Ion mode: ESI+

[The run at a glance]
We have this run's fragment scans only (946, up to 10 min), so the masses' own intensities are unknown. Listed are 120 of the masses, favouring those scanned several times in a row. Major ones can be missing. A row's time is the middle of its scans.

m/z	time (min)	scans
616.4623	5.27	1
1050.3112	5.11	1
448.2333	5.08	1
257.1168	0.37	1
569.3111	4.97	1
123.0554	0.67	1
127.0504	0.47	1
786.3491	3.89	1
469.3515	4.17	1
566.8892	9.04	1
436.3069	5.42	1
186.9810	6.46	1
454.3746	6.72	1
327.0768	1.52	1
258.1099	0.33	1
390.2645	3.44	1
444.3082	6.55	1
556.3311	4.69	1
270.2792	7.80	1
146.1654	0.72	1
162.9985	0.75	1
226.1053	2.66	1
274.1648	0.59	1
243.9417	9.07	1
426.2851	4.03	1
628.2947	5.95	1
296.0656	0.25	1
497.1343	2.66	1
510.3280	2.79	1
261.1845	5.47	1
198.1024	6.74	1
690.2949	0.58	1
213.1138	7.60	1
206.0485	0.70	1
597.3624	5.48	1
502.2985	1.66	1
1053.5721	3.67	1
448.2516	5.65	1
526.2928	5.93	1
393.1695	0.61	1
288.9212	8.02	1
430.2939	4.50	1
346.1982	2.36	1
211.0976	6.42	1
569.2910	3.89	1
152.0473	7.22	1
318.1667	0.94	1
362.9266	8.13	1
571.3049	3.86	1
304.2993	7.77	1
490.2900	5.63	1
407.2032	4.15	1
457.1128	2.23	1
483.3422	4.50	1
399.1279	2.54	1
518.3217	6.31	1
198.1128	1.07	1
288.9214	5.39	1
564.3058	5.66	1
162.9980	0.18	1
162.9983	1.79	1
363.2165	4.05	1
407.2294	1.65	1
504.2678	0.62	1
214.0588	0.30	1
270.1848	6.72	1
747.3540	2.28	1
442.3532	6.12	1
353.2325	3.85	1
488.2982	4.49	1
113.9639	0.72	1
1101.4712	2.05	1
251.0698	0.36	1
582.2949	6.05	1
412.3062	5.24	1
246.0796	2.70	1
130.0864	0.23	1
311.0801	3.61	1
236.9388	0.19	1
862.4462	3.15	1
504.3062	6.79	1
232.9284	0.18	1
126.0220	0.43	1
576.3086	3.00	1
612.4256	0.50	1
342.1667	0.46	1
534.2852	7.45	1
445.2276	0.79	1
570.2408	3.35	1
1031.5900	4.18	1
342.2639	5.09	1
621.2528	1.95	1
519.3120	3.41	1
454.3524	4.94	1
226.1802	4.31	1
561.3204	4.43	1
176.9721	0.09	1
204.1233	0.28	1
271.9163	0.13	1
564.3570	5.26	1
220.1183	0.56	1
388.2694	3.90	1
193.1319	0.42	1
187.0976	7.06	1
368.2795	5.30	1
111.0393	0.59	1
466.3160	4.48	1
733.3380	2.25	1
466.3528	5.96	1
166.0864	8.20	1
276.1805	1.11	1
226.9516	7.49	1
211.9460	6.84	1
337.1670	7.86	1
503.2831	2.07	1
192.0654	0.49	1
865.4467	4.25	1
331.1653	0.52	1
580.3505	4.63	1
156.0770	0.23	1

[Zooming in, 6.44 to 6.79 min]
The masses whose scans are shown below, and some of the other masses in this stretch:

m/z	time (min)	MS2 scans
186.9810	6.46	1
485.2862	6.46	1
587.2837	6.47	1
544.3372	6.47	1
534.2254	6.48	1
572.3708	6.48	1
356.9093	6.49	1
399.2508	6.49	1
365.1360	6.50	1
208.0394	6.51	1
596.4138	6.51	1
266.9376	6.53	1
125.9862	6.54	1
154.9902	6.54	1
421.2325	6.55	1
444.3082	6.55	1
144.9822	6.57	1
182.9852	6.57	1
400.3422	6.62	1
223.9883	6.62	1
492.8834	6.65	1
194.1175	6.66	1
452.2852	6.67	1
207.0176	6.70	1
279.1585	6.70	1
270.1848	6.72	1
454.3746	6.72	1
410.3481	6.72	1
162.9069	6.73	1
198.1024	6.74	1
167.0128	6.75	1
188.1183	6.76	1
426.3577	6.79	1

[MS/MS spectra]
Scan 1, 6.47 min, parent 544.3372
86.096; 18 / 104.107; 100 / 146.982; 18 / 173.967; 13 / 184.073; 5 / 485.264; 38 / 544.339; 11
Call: Tentative: LPC 18:1 (C26H52NO7P, [M+Na]+).
Peak formulas, by exact mass:
86.096: C5H12N+
104.107: C5H14NO+
146.982: C2H5NaO4P+
485.264: C23H43NaO7P+
544.339: precursor

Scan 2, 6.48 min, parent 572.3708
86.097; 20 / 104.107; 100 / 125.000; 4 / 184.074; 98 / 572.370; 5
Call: Level 3: LPC 22:4 | C30H54NO7P | [M+H]+.
Peak formulas, by exact mass:
86.097: C5H12N+
104.107: C5H14NO+
125.000: C2H6O4P+
184.074: C5H15NO4P+
572.370: precursor

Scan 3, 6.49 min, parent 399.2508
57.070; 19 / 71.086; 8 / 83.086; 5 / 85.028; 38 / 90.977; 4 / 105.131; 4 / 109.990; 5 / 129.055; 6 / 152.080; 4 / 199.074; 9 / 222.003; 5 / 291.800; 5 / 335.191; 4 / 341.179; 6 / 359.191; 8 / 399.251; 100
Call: [M+H]+ of C18H39O7P; best candidate, uncertain: Tri(butoxyethyl)phosphate, CCCCOCCOP(=O)(OCCOCCCC)OCCOCCCC. (p = 0.64).
Peak formulas, by exact mass:
57.070: C4H9+
71.086: C5H11+
83.086: C6H11+
85.028: C4H5O2+
129.055: C6H9O3+
199.074: C6H16O5P+
399.251: precursor
Structure candidates for C18H39O7P [M+H]+, most likely first:
Tri(butoxyethyl)phosphate, CCCCOCCOP(=O)(OCCOCCCC)OCCOCCCC: 0.64
other: 0.36

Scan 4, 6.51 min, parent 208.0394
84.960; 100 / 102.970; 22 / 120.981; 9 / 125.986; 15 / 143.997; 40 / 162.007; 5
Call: Probably not a sample metabolite as such: calcium adduct ion, CaC7H10N3O2+. (p = 0.80)

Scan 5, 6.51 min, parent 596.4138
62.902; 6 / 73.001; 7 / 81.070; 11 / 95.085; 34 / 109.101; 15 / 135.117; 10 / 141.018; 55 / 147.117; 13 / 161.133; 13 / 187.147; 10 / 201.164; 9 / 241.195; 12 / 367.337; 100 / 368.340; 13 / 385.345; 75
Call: Ion formula probably C33H58NO8+. A better scan would help confirm this. (p = 0.68).
Peak formulas, by exact mass:
81.070: C6H9+
95.085: C7H11+
109.101: C8H13+
135.117: C10H15+
141.018: C6H5O4+
147.117: C11H15+
161.133: C12H17+
187.147: C14H19+
201.164: C15H21+
241.195: C18H25+
367.337: C27H43+
385.345: C27H45O+

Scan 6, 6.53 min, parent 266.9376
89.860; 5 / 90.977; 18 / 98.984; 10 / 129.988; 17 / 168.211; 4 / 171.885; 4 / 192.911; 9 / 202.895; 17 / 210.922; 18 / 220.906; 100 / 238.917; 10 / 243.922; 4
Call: Likely inorganic or metal-containing ion. (p = 0.80)

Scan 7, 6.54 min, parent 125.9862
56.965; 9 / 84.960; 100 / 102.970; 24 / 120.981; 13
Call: Probably not a sample metabolite as such: calcium adduct ion, CaC3H4NO2+. (p = 0.65)

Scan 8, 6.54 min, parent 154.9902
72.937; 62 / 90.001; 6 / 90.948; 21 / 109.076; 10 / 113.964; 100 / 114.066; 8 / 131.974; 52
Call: Likely inorganic or metal-containing ion. (p = 0.80)

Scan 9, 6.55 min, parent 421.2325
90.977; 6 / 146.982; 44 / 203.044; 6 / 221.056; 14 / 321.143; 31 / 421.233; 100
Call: Comes out with scan 3, and the two masses fit one molecule, C18H39O7P, as [M+H]+ there and [M+Na]+ here. So this ion is probably C18H39NaO7P+.
Peak formulas, by exact mass:
146.982: C2H5NaO4P+
203.044: C6H13NaO4P+
221.056: C6H15NaO5P+
321.143: C12H27NaO6P+
421.233: precursor
Structure candidates for C18H39O7P [M+Na]+, most likely first:
Tri(butoxyethyl)phosphate, CCCCOCCOP(=O)(OCCOCCCC)OCCOCCCC: 0.17
other: 0.83

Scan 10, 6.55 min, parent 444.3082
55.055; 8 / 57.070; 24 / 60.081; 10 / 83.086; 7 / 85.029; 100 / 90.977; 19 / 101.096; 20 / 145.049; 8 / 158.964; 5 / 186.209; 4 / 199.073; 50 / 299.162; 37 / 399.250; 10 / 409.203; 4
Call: Likely formula C20H43O7P ([M+NH4]+, ion C20H47NO7P+). A better scan would help confirm this. (p = 0.80).
Peak formulas, by exact mass:
55.055: C4H7+
57.070: C4H9+
83.086: C6H11+
85.029: C4H5O2+
101.096: C6H13O+
145.049: C6H9O4+
199.073: C6H16O5P+
299.162: C12H28O6P+
399.250: C18H40O7P+

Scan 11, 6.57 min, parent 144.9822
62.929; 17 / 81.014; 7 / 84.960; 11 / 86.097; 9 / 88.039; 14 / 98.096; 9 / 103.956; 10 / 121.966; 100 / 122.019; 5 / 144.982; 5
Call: Likely inorganic or metal-containing ion. (p = 0.80)

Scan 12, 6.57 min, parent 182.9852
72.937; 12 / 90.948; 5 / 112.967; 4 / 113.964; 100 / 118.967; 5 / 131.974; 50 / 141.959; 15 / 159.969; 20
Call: Likely inorganic or metal-containing ion. (p = 0.80)

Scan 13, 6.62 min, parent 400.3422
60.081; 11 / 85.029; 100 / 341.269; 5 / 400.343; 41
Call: Composition C23H46NO4+; not identified further. (p = 1.00).
Peak formulas, by exact mass:
60.081: C3H10N+
85.029: C4H5O2+
341.269: C20H37O4+
400.343: precursor

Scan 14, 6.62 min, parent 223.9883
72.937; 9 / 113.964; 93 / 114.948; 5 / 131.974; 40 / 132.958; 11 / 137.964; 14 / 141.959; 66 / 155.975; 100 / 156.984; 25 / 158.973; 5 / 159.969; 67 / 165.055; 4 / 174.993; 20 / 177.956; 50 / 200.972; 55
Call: Likely inorganic or metal-containing ion. (p = 0.80)

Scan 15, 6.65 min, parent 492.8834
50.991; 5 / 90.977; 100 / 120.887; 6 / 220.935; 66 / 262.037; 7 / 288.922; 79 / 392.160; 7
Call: Likely inorganic or metal-containing ion. (p = 0.80)

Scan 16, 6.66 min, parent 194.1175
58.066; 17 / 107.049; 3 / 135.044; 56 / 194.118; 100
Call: [M]+ of C11H16NO2; best candidate, uncertain: (4-carboxyphenyl)methyl-trimethylazanium, C[N+](C)(C)Cc1ccc(C(=O)O)cc1. (p = 0.58).
Peak formulas, by exact mass:
58.066: C3H8N+
107.049: C7H7O+
135.044: C8H7O2+
194.118: precursor
Structure candidates for C11H16NO2 [M]+, most likely first:
(4-carboxyphenyl)methyl-trimethylazanium, C[N+](C)(C)Cc1ccc(C(=O)O)cc1: 0.58
(3-carboxyphenyl)methyl-trimethylazanium, C[N+](C)(C)Cc1cccc(C(=O)O)c1: 0.06
other: 0.36

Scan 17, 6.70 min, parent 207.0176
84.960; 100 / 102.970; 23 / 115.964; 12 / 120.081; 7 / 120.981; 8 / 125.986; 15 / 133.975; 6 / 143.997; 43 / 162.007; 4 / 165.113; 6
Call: Likely inorganic or metal-containing ion. (p = 0.80)

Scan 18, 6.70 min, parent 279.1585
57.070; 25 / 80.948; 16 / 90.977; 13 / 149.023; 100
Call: Tentative formulas, best first: C16H23O4+, score 0.42. Small ions: 57.070 C4H9+.

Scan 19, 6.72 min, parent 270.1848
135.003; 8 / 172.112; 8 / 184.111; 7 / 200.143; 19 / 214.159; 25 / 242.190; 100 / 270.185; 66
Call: Likely formula C18H23NO ([M+H]+, ion C18H24NO+). (p = 0.81).
Peak formulas, by exact mass:
172.112: C12H14N+
184.111: C13H14N+
200.143: C14H18N+
214.159: C15H20N+
242.190: C17H24N+
270.185: precursor

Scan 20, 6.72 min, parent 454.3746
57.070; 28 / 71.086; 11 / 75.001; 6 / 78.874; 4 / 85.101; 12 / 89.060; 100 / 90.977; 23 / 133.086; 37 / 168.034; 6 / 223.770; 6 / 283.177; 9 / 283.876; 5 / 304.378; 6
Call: Tentatively CCCCCCCCCCCOCCOCCOCCOCCOCCOCCO or a related isomer (C23H48O7, [M+NH4]+). (p = 0.63).
Peak formulas, by exact mass:
57.070: C4H9+
71.086: C5H11+
85.101: C6H13+
89.060: C4H9O2+
133.086: C6H13O3+

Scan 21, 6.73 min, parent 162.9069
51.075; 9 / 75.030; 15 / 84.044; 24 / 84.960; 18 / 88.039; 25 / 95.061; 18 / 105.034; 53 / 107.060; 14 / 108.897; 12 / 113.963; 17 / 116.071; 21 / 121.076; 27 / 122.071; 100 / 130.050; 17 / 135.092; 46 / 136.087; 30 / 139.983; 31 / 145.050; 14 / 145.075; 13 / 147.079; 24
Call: Not annotated.

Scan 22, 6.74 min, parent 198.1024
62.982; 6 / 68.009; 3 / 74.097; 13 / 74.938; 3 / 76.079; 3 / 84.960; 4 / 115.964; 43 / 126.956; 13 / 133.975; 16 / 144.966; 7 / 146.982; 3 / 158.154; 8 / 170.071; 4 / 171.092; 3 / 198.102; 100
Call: Small ions: 171.092 C11H11N2+, 170.071 C10H8N3+, 74.097 C4H12N+.

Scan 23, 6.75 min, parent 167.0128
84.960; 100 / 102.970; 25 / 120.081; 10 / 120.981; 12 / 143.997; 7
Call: Probably not a sample metabolite as such: calcium adduct ion, CaC5H7N2O2+. (p = 0.86)

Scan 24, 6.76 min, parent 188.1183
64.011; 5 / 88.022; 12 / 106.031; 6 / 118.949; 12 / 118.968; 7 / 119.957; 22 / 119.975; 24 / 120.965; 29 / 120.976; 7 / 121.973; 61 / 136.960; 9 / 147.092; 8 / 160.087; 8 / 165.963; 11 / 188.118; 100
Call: Precursor loses C2H4 to 160.087. Small ions: 160.087 C9H10N3+, 147.092 C9H11N2+.

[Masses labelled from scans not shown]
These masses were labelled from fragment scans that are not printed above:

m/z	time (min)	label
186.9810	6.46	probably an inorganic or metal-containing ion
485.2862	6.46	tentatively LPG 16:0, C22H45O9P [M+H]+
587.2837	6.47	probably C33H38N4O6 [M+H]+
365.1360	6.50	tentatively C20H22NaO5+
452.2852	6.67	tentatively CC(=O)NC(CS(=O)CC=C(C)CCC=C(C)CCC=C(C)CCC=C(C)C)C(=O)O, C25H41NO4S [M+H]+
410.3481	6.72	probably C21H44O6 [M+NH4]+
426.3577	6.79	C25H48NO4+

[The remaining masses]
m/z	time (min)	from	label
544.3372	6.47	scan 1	tentatively LPC 18:1 or an isomer, C26H52NO7P [M+Na]+
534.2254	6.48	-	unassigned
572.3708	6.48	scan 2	LPC 22:4, C30H54NO7P [M+H]+
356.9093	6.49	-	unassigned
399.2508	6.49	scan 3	tentatively Tri(butoxyethyl)phosphate, C18H39O7P [M+H]+, usually a lab contaminant
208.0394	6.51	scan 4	probably a calcium adduct ion
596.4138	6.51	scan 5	tentatively C33H58NO8+
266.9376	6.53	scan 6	probably an inorganic or metal-containing ion
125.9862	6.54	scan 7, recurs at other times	probably a calcium adduct ion (perhaps background, or a peak's tail)
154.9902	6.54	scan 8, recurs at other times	probably an inorganic or metal-containing ion (perhaps background, or a peak's tail)
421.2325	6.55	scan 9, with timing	probably [M+Na]+ of the molecule that gives 399.2508 (tentatively Tri(butoxyethyl)phosphate), usually a lab contaminant
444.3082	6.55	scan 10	probably C20H43O7P [M+NH4]+
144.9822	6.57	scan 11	probably an inorganic or metal-containing ion
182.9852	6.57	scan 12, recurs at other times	probably an inorganic or metal-containing ion (perhaps background, or a peak's tail)
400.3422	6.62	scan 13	C23H46NO4+
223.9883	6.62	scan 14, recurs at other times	probably an inorganic or metal-containing ion (perhaps background, or a peak's tail)
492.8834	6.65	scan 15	probably an inorganic or metal-containing ion
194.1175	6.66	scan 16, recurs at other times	tentatively (4-carboxyphenyl)methyl-trimethylazanium, C11H16NO2 [M]+, usually a lab contaminant (perhaps background, or a peak's tail)
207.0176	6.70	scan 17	probably an inorganic or metal-containing ion
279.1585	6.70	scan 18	unassigned
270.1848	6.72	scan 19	probably C18H23NO [M+H]+
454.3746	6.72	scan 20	tentatively CCCCCCCCCCCOCCOCCOCCOCCOCCOCCO or an isomer, C23H48O7 [M+NH4]+, usually a lab contaminant
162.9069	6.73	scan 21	unassigned
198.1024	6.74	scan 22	unassigned
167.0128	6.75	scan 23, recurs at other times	probably a calcium adduct ion (perhaps background, or a peak's tail)
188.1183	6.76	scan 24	unassigned

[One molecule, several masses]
- At 6.49 min, 2 masses probably come from one molecule, tentatively Tri(butoxyethyl)phosphate (C18H39O7P), usually a lab contaminant: 399.2508 [M+H]+ and 421.2325 [M+Na]+.